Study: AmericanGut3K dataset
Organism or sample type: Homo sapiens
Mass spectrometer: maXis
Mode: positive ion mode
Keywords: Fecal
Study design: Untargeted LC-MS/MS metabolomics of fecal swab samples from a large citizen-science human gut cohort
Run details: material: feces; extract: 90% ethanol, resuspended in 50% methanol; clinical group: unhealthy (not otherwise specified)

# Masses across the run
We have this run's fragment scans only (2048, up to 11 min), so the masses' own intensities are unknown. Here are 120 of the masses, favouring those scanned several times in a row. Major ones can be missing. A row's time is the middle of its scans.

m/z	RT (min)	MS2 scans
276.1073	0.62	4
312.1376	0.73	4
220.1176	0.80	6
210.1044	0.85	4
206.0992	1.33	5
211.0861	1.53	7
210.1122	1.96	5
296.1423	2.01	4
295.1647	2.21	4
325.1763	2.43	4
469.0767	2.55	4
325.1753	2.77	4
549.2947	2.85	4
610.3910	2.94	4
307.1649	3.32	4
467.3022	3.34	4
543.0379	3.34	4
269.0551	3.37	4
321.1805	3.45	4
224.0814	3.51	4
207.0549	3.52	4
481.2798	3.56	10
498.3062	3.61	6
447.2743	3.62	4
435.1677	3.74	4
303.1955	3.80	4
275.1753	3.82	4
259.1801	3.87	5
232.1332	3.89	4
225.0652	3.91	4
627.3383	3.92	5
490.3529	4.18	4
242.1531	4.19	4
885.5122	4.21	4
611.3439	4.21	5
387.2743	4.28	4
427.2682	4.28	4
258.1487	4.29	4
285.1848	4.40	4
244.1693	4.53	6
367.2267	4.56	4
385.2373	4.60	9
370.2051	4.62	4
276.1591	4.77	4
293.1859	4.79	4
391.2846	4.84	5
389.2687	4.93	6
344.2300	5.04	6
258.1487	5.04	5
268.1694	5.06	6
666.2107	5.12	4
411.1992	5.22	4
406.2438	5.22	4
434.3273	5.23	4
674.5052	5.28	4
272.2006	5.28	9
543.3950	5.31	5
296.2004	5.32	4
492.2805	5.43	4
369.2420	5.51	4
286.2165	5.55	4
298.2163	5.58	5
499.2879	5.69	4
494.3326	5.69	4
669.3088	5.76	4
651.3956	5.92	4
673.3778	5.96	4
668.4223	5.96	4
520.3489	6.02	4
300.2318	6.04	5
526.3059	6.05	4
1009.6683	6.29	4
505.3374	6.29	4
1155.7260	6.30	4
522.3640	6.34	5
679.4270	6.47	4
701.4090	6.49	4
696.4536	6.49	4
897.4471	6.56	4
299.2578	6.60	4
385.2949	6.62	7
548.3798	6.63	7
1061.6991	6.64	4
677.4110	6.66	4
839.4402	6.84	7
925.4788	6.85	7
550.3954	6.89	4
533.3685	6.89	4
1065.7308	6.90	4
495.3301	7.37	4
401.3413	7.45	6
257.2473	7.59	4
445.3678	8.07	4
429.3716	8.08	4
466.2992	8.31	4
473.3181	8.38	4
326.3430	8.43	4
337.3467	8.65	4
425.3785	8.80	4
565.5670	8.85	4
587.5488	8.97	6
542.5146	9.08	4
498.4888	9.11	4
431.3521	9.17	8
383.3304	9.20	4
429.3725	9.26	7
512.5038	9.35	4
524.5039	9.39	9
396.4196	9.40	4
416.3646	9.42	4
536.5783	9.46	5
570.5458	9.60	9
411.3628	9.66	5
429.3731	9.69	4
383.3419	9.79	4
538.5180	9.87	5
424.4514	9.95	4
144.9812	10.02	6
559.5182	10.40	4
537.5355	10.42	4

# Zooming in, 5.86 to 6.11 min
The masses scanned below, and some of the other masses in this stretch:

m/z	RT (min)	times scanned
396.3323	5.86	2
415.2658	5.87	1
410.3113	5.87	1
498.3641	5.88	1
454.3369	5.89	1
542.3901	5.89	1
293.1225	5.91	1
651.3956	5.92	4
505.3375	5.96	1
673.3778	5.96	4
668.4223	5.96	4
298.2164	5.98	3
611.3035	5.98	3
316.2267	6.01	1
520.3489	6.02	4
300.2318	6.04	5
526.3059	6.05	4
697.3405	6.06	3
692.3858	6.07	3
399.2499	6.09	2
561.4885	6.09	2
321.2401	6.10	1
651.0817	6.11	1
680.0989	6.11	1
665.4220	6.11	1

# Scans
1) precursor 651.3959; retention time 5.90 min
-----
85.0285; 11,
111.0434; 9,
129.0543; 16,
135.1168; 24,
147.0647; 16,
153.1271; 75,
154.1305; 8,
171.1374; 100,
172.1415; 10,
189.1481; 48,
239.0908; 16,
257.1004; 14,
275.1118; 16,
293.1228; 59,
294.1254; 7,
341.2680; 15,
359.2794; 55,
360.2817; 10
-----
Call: C32H59O13+; most likely C32H58O13 as [M+H]+. No structure assigned. Estimated probability 0.99. Class: Fatty Acyls.
Assigned peaks:
m/z 85.0285 C4H5O2+
m/z 111.0434 C6H7O2+
m/z 129.0543 C6H9O3+
m/z 135.1168 C10H15+
m/z 147.0647 C6H11O4+
m/z 153.1271 C10H17O+
m/z 171.1374 C10H19O2+
m/z 189.1481 C10H21O3+
m/z 239.0908 C12H15O5+
m/z 257.1004 C12H17O6+
m/z 275.1118 C12H19O7+
m/z 293.1228 C12H21O8+
m/z 341.2680 C20H37O4+
m/z 359.2794 C20H39O5+
Candidates for C32H58O13 [M+H]+, with the chance of each:
Rha-Rha-C10-C10, CCCCCCCC(CC(=O)O)OC(=O)CC(CCCCCCC)OC1OC(C)C(O)C(O)C1OC1OC(C)C(O)C(O)C1O, p=49%
CCCCCCCC(CC(=O)O)OC(=O)CC(CCCCCCC)OC1OC(C)C(O)C(OC2OC(C)C(O)C(O)C2O)C1O, p=8%
something else, p=43%

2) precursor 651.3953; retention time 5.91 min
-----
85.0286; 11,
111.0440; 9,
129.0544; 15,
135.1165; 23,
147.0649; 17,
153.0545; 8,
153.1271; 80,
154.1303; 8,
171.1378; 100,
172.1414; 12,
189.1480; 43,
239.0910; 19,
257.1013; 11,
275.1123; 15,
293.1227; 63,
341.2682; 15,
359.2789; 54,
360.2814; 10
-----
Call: C32H59O13+; most likely C32H58O13 as [M+H]+. No structure assigned. Estimated probability 0.99.
Assigned peaks:
m/z 85.0286 C4H5O2+
m/z 111.0440 C6H7O2+
m/z 129.0544 C6H9O3+
m/z 135.1165 C10H15+
m/z 147.0649 C6H11O4+
m/z 153.0545 C8H9O3+
m/z 153.1271 C10H17O+
m/z 171.1378 C10H19O2+
m/z 189.1480 C10H21O3+
m/z 239.0910 C12H15O5+
m/z 257.1013 C12H17O6+
m/z 275.1123 C12H19O7+
m/z 293.1227 C12H21O8+
m/z 341.2682 C20H37O4+
m/z 359.2789 C20H39O5+
Candidates for C32H58O13 [M+H]+, with the chance of each:
Rha-Rha-C10-C10, CCCCCCCC(CC(=O)O)OC(=O)CC(CCCCCCC)OC1OC(C)C(O)C(O)C1OC1OC(C)C(O)C(O)C1O, p=49%
CCCCCCCC(CC(=O)O)OC(=O)CC(CCCCCCC)OC1OC(C)C(O)C(OC2OC(C)C(O)C(O)C2O)C1O, p=8%
something else, p=43%

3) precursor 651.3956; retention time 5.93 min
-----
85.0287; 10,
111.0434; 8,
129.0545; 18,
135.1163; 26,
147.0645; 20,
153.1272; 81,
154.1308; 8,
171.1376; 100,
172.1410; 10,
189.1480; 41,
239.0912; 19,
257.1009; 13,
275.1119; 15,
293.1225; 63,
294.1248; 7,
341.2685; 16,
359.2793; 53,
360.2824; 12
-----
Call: C32H59O13+; most likely C32H58O13 as [M+H]+. No structure assigned. Estimated probability 0.99. Class: Fatty Acyls.
Assigned peaks:
m/z 85.0287 C4H5O2+
m/z 111.0434 C6H7O2+
m/z 129.0545 C6H9O3+
m/z 135.1163 C10H15+
m/z 147.0645 C6H11O4+
m/z 153.1272 C10H17O+
m/z 171.1376 C10H19O2+
m/z 189.1480 C10H21O3+
m/z 239.0912 C12H15O5+
m/z 257.1009 C12H17O6+
m/z 275.1119 C12H19O7+
m/z 293.1225 C12H21O8+
m/z 341.2685 C20H37O4+
m/z 359.2793 C20H39O5+
Candidates for C32H58O13 [M+H]+, with the chance of each:
Rha-Rha-C10-C10, CCCCCCCC(CC(=O)O)OC(=O)CC(CCCCCCC)OC1OC(C)C(O)C(O)C1OC1OC(C)C(O)C(O)C1O, p=49%
CCCCCCCC(CC(=O)O)OC(=O)CC(CCCCCCC)OC1OC(C)C(O)C(OC2OC(C)C(O)C(O)C2O)C1O, p=8%
something else, p=43%

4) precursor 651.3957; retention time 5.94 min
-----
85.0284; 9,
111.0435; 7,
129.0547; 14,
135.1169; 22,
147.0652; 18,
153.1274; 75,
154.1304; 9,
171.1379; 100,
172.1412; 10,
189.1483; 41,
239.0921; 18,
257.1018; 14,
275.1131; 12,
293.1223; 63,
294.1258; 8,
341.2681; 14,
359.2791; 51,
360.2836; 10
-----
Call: C32H59O13+; most likely C32H58O13 as [M+H]+. No structure assigned. Estimated probability 0.99. Class: Fatty Acyls.
Assigned peaks:
m/z 85.0284 C4H5O2+
m/z 111.0435 C6H7O2+
m/z 129.0547 C6H9O3+
m/z 135.1169 C10H15+
m/z 147.0652 C6H11O4+
m/z 153.1274 C10H17O+
m/z 171.1379 C10H19O2+
m/z 189.1483 C10H21O3+
m/z 257.1018 C12H17O6+
m/z 275.1131 C12H19O7+
m/z 293.1223 C12H21O8+
m/z 341.2681 C20H37O4+
m/z 359.2791 C20H39O5+
Candidates for C32H58O13 [M+H]+, with the chance of each:
Rha-Rha-C10-C10, CCCCCCCC(CC(=O)O)OC(=O)CC(CCCCCCC)OC1OC(C)C(O)C(O)C1OC1OC(C)C(O)C(O)C1O, p=49%
CCCCCCCC(CC(=O)O)OC(=O)CC(CCCCCCC)OC1OC(C)C(O)C(OC2OC(C)C(O)C(O)C2O)C1O, p=8%
something else, p=43%

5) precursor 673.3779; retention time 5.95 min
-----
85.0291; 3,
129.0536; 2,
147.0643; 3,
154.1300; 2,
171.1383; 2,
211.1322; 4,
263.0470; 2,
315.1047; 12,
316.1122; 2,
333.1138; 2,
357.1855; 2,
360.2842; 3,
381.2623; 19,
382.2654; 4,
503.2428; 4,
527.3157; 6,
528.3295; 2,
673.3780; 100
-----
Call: Elutes with scan 1, and the two masses fit one molecule, C32H58O13, as [M+H]+ there and [M+Na]+ here. [M+Na]+ of C32H58O13; a weak lead is Rha-Rha-C10-C10, CCCCCCCC(CC(=O)O)OC(=O)CC(CCCCCCC)OC1OC(C)C(O)C(O)C1OC1OC(C)C(O)C(O)C1O or something close to it. Estimated probability 0.62.
Assigned peaks:
m/z 85.0291 C4H5O2+
m/z 129.0536 C6H9O3+
m/z 147.0643 C6H11O4+
m/z 171.1383 C10H19O2+
m/z 211.1322 C12H19O3+
m/z 315.1047 C12H20NaO8+
m/z 333.1138 C12H22NaO9+
m/z 357.1855 C25H25O2+
m/z 381.2623 C22H37O5+
m/z 673.3780 C32H58NaO13+ precursor

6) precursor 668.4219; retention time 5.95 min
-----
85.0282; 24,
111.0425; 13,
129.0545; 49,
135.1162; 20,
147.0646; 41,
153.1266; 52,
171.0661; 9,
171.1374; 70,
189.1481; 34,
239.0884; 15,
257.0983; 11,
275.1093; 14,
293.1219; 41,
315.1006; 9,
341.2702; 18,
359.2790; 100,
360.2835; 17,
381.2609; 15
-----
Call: Comes out with scan 5, and the two masses fit one molecule, C32H58O13, as [M+Na]+ there and [M+NH4]+ here. [M+NH4]+ of C32H58O13; a weak lead is Rha-Rha-C10-C10, CCCCCCCC(CC(=O)O)OC(=O)CC(CCCCCCC)OC1OC(C)C(O)C(O)C1OC1OC(C)C(O)C(O)C1O or something close to it. Estimated probability 0.51.
Assigned peaks:
m/z 85.0282 C4H5O2+
m/z 129.0545 C6H9O3+
m/z 135.1162 C10H15+
m/z 147.0646 C6H11O4+
m/z 153.1266 C10H17O+
m/z 171.1374 C10H19O2+
m/z 189.1481 C10H21O3+
m/z 293.1219 C12H21O8+
m/z 315.1006 C21H15O3+
m/z 341.2702 C23H35NO+•
m/z 359.2790 C20H39O5+
Candidates for C32H58O13 [M+NH4]+, with the chance of each:
Rha-Rha-C10-C10, CCCCCCCC(CC(=O)O)OC(=O)CC(CCCCCCC)OC1OC(C)C(O)C(O)C1OC1OC(C)C(O)C(O)C1O, p=29%
CCCCCCCC(CC(=O)O)OC(=O)CC(CCCCCCC)OC1OC(C)C(O)C(OC2OC(C)C(O)C(O)C2O)C1O, p=5%
CCCCCCCC(CC(=O)O)OC(=O)CC(CCCCCCC)OC1(OC2OC(C)C(O)C(O)C2O)COC(C)C(O)C1O, p=3%
something else, p=63%

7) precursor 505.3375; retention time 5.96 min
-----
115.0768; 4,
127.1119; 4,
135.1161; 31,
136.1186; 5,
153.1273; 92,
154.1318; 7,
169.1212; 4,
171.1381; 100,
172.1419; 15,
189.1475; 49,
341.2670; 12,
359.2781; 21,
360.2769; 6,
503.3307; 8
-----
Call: C26H48O9, [M+H]+: Rha-C10-C10 or an isomer (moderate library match). C(CC)CCCCC(CC(=O)O)OC(=O)CC(CCCCCCC)OC1OC(C)C(O)C(O)C1O.
Assigned peaks:
m/z 135.1161 C10H15+
m/z 153.1273 C10H17O+
m/z 171.1381 C10H19O2+
m/z 189.1475 C10H21O3+
m/z 341.2670 C20H37O4+
m/z 359.2781 C20H39O5+

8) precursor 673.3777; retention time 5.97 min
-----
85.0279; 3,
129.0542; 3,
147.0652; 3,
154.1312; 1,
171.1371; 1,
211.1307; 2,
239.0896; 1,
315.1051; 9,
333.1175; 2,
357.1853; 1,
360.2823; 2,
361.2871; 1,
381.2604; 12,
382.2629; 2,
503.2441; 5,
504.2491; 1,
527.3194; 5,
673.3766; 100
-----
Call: Comes out with scan 1, and the two masses fit one molecule, C32H58O13, as [M+H]+ there and [M+Na]+ here. [M+Na]+ of C32H58O13; a weak lead is Rha-Rha-C10-C10, CCCCCCCC(CC(=O)O)OC(=O)CC(CCCCCCC)OC1OC(C)C(O)C(O)C1OC1OC(C)C(O)C(O)C1O or something close to it. Estimated probability 0.62.
Assigned peaks:
m/z 85.0279 C4H5O2+
m/z 129.0542 C6H9O3+
m/z 147.0652 C6H11O4+
m/z 171.1371 C10H19O2+
m/z 211.1307 C10H20NaO3+
m/z 239.0896 C10H16NaO5+
m/z 315.1051 C12H20NaO8+
m/z 333.1175 C14H21O9+
m/z 357.1853 C25H25O2+
m/z 381.2604 C20H38NaO5+
m/z 503.2441 C22H40NaO11+
m/z 673.3766 C32H58NaO13+ precursor

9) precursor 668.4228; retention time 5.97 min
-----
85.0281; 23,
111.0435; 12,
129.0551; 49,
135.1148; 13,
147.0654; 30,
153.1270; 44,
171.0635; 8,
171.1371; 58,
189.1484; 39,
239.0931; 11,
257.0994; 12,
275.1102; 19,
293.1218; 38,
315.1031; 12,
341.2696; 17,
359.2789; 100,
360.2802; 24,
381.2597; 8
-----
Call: Elutes with scan 5, and the two masses fit one molecule, C32H58O13, as [M+Na]+ there and [M+NH4]+ here. [M+NH4]+ of C32H58O13; a weak lead is Rha-Rha-C10-C10, CCCCCCCC(CC(=O)O)OC(=O)CC(CCCCCCC)OC1OC(C)C(O)C(O)C1OC1OC(C)C(O)C(O)C1O or something close to it. Estimated probability 0.51.
Assigned peaks:
m/z 85.0281 C4H5O2+
m/z 111.0435 C6H7O2+
m/z 129.0551 C6H9O3+
m/z 147.0654 C6H11O4+
m/z 153.1270 C10H17O+
m/z 171.1371 C10H19O2+
m/z 189.1484 C10H21O3+
m/z 239.0931 C15H13NO2+•
m/z 293.1218 C12H21O8+
m/z 341.2696 C20H37O4+
m/z 359.2789 C20H39O5+
Candidates for C32H58O13 [M+NH4]+, with the chance of each:
Rha-Rha-C10-C10, CCCCCCCC(CC(=O)O)OC(=O)CC(CCCCCCC)OC1OC(C)C(O)C(O)C1OC1OC(C)C(O)C(O)C1O, p=29%
CCCCCCCC(CC(=O)O)OC(=O)CC(CCCCCCC)OC1OC(C)C(O)C(OC2OC(C)C(O)C(O)C2O)C1O, p=5%
CCCCCCCC(CC(=O)O)OC(=O)CC(CCCCCCC)OC1(OC2OC(C)C(O)C(O)C2O)COC(C)C(O)C1O, p=3%
something else, p=63%

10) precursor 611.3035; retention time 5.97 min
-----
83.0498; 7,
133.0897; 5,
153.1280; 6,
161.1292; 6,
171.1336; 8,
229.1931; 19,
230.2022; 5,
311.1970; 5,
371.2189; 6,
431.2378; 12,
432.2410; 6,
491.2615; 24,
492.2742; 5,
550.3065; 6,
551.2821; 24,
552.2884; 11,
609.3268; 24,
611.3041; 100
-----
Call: Best ion formula, uncertain: C29H48NaO12+. This scan alone may not settle the call. Estimated probability 0.88.
Assigned peaks:
m/z 83.0498 C5H7O+
m/z 153.1280 C10H17O+
m/z 230.2022 C17H26+•
m/z 311.1970 C19H28NaO2+
m/z 371.2189 C21H32NaO4+
m/z 431.2378 C23H36NaO6+
m/z 551.2821 C27H44NaO10+
m/z 611.3041 C29H48NaO12+ precursor

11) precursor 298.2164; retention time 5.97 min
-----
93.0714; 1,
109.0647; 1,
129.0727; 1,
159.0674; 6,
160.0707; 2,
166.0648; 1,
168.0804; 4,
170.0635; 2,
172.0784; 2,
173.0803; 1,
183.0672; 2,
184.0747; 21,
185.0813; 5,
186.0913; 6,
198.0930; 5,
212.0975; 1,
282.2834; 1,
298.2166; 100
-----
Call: Tentative formulas, best first: C20H28NO+ 0.76. If right, neutral C20H27NO, [M+H]+. Assuming C20H28NO+: assigned product ions: 186.0913 C12H12NO+, 184.0747 C12H10NO+, 168.0804 C12H10N+, 109.0647 C7H9O+. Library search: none.

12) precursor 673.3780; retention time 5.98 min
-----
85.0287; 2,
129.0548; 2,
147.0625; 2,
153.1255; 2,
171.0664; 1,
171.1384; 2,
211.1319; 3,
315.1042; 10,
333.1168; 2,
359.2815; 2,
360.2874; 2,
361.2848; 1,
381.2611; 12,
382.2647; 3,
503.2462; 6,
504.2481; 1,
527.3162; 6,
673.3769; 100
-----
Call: Appears at about the same time as scan 1, and together they fit one molecule, C32H58O13, as [M+H]+ there and [M+Na]+ here. [M+Na]+ of C32H58O13; a weak lead is Rha-Rha-C10-C10, CCCCCCCC(CC(=O)O)OC(=O)CC(CCCCCCC)OC1OC(C)C(O)C(O)C1OC1OC(C)C(O)C(O)C1O or something close to it. Estimated probability 0.63.
Assigned peaks:
m/z 85.0287 C4H5O2+
m/z 129.0548 C6H9O3+
m/z 153.1255 C8H18NaO+
m/z 171.1384 C10H19O2+
m/z 211.1319 C12H19O3+
m/z 315.1042 C12H20NaO8+
m/z 333.1168 C14H21O9+
m/z 527.3162 C26H48NaO9+
m/z 673.3769 C32H58NaO13+ precursor

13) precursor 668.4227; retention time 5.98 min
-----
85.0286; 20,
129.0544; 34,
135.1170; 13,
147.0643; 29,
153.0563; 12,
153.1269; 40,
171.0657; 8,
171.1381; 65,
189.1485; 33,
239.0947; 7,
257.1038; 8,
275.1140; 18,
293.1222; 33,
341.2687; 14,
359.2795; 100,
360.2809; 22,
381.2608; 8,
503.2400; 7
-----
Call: Elutes with scan 5, and the two masses fit one molecule, C32H58O13, as [M+Na]+ there and [M+NH4]+ here. [M+NH4]+ of C32H58O13; a weak lead is Rha-Rha-C10-C10, CCCCCCCC(CC(=O)O)OC(=O)CC(CCCCCCC)OC1OC(C)C(O)C(O)C1OC1OC(C)C(O)C(O)C1O or something close to it. Estimated probability 0.51.
Assigned peaks:
m/z 85.0286 C4H5O2+
m/z 129.0544 C6H9O3+
m/z 135.1170 C10H15+
m/z 147.0643 C6H11O4+
m/z 153.0563 C11H7N+•
m/z 153.1269 C10H17O+
m/z 171.0657 C8H11O4+
m/z 171.1381 C10H19O2+
m/z 189.1485 C10H21O3+
m/z 275.1140 C15H17NO4+•
m/z 293.1222 C12H21O8+
m/z 341.2687 C20H37O4+
m/z 359.2795 C20H39O5+
Candidates for C32H58O13 [M+NH4]+, with the chance of each:
Rha-Rha-C10-C10, CCCCCCCC(CC(=O)O)OC(=O)CC(CCCCCCC)OC1OC(C)C(O)C(O)C1OC1OC(C)C(O)C(O)C1O, p=29%
CCCCCCCC(CC(=O)O)OC(=O)CC(CCCCCCC)OC1OC(C)C(O)C(OC2OC(C)C(O)C(O)C2O)C1O, p=5%
CCCCCCCC(CC(=O)O)OC(=O)CC(CCCCCCC)OC1(OC2OC(C)C(O)C(O)C2O)COC(C)C(O)C1O, p=3%
something else, p=63%

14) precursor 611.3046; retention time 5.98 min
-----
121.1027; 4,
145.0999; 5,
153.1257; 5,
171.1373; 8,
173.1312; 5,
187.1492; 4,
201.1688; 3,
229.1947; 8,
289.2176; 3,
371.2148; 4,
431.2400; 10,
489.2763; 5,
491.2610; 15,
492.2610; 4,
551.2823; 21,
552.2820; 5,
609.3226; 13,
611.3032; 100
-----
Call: C29H48NaO12+; most likely C29H48O12 as [M+Na]+. No structure assigned. This scan alone may not settle the call. Estimated probability 0.79.
Assigned peaks:
m/z 153.1257 C8H18NaO+
m/z 171.1373 C10H19O2+
m/z 173.1312 C13H17+
m/z 229.1947 C17H25+
m/z 431.2400 C23H36NaO6+
m/z 551.2823 C27H44NaO10+
m/z 611.3032 C29H48NaO12+ precursor

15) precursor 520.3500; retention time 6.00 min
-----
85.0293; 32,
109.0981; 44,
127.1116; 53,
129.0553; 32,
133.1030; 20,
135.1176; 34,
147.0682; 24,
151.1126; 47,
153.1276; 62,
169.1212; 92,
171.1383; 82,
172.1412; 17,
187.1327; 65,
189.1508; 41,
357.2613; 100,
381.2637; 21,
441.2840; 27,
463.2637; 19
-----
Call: Low-mass fragments fit 171.1383 C10H19O2+, 153.1276 C10H17O+, 127.1116 C8H15O+. No confident formula. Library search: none.

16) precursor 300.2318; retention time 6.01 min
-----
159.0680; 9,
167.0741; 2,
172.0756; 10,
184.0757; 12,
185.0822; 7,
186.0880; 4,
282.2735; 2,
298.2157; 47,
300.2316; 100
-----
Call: The ion is C20H30NO+. This scan alone may not settle the call.

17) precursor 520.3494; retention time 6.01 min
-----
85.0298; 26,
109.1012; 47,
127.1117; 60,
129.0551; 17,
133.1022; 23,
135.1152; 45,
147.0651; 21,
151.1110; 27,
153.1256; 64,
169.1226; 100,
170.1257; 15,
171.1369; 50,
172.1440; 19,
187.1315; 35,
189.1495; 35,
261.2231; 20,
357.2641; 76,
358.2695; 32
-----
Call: Low-mass fragments fit 172.1440 C8H18N3O+, 169.1226 C10H17O2+, 147.0651 C6H11O4+, 129.0551 C6H9O3+, 127.1117 C8H15O+, 109.1012 C8H13+. No confident formula. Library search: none.

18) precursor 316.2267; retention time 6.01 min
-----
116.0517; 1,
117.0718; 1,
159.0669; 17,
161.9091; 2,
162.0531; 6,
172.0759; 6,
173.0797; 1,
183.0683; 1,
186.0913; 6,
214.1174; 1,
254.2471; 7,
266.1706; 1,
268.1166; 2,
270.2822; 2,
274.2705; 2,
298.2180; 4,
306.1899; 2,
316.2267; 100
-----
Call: C20H30NO2+; most likely C20H29NO2 as [M+H]+. No structure assigned. Estimated probability 0.83.
Assigned peaks:
m/z 159.0669 C10H9NO+•
m/z 172.0759 C11H10NO+
m/z 186.0913 C12H12NO+
m/z 316.2267 C20H30NO2+ precursor

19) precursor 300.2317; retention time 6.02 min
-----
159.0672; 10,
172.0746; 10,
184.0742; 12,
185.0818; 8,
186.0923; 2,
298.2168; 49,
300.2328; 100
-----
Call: The ion is C20H30NO+. This scan alone may not settle the call.

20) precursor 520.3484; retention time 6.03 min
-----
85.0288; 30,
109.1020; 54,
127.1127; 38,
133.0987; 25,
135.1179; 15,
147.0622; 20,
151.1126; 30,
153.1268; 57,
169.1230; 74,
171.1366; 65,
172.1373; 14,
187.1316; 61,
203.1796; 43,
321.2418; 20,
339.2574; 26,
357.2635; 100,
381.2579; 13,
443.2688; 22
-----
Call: Low-mass fragments fit 85.0288 C4H5O2+. No confident formula. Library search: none.

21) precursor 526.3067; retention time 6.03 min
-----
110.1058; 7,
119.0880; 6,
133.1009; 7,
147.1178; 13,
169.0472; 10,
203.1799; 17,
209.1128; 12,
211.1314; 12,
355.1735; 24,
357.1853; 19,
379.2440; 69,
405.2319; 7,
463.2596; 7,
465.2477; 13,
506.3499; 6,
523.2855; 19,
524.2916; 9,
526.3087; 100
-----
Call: Low-mass fragments fit 133.1009 C10H13+. No confident formula. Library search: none.

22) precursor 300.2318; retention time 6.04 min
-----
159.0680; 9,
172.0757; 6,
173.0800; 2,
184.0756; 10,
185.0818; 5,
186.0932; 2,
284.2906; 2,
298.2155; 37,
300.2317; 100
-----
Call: The ion is C20H30NO+. This scan alone may not settle the call.

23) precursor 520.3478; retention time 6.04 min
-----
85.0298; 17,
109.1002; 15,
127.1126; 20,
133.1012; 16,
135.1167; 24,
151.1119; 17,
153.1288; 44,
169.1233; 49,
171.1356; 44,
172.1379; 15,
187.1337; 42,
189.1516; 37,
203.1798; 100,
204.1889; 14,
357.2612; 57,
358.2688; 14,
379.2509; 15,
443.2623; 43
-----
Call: Best ion formula, uncertain: C26H50NO9+.

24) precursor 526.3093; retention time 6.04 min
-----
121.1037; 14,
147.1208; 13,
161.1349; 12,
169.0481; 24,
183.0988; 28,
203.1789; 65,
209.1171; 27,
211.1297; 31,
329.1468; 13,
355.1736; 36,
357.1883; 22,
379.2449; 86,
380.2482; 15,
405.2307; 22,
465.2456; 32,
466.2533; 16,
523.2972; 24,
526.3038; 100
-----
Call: No confident formula. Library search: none.

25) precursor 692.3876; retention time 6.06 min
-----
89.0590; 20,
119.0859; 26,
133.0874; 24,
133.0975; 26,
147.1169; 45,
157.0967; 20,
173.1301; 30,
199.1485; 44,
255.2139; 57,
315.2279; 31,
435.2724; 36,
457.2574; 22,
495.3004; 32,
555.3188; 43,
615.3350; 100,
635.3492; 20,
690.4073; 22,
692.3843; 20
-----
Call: Best ion formula, uncertain: C33H58NO14+. This scan alone may not settle the call.

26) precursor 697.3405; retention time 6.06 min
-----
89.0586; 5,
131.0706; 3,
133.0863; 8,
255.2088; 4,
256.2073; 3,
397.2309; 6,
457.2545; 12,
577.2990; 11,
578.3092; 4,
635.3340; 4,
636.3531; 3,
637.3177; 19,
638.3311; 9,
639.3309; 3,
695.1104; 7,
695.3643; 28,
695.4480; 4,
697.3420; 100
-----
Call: Best ion formula, uncertain: C33H54NaO14+. This scan alone may not settle the call. Estimated probability 0.81.
Assigned peaks:
m/z 89.0586 C4H9O2+
m/z 131.0706 C6H11O3+
m/z 133.0863 C6H13O3+
m/z 457.2545 C25H38NaO6+
m/z 578.3092 C31H46O10+•
m/z 637.3177 C31H50NaO12+
m/z 638.3311 C33H50O12+•
m/z 697.3420 C33H54NaO14+ precursor

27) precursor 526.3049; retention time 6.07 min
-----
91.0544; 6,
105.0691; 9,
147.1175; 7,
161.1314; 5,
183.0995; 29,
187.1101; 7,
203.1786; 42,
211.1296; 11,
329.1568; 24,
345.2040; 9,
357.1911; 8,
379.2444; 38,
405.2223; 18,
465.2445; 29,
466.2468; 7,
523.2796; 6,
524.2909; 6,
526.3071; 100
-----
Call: Low-mass fragments fit 105.0691 C8H9+, 91.0544 C7H7+. No confident formula. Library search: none.

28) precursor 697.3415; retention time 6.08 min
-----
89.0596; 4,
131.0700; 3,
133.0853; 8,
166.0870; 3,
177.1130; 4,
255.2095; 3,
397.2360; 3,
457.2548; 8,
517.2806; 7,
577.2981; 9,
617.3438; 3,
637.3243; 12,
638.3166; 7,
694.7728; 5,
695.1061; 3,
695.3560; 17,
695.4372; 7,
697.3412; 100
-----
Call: Best ion formula, uncertain: C33H54NaO14+. This scan alone may not settle the call.

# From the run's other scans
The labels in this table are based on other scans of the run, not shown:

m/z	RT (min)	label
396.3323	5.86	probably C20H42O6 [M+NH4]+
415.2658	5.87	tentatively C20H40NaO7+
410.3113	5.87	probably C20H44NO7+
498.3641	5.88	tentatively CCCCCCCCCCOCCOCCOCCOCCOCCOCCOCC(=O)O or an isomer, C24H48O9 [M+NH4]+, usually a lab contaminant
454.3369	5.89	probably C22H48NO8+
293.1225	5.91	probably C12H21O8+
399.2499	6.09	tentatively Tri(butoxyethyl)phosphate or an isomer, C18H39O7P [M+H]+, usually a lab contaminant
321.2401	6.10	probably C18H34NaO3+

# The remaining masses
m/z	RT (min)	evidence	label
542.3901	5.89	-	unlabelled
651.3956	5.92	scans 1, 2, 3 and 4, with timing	probably [M+H]+ of the molecule that gives 668.4223 (tentatively Rha-Rha-C10-C10 or an isomer)
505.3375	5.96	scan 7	tentatively Rha-C10-C10 or an isomer, C26H48O9 [M+H]+
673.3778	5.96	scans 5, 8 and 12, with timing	probably [M+Na]+ of the molecule that gives 668.4223 (tentatively Rha-Rha-C10-C10 or an isomer)
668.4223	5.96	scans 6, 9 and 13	tentatively Rha-Rha-C10-C10 or an isomer, C32H58O13 [M+NH4]+
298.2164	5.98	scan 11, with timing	probably [M+H-H2O]+ of the molecule that gives 316.2267 (C20H29NO2)
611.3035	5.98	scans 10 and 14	probably C29H48O12 [M+Na]+
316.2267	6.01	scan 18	probably C20H29NO2 [M+H]+
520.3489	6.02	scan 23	tentatively C26H50NO9+
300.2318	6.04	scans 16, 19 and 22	probably C20H30NO+
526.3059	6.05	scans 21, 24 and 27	unlabelled
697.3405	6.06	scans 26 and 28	tentatively C33H54NaO14+
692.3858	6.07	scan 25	tentatively C33H58NO14+
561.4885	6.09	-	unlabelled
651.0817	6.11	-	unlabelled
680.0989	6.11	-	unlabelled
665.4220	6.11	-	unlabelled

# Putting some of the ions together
- At 5.96 min, 3 masses probably come from one molecule, tentatively Rha-Rha-C10-C10 or an isomer (C32H58O13): 668.4223 [M+NH4]+, 651.3956 [M+H]+ and 673.3778 [M+Na]+.
- At 6.01 min, 2 masses probably come from one molecule, C20H29NO2: 316.2267 [M+H]+ and 298.2164 [M+H-H2O]+.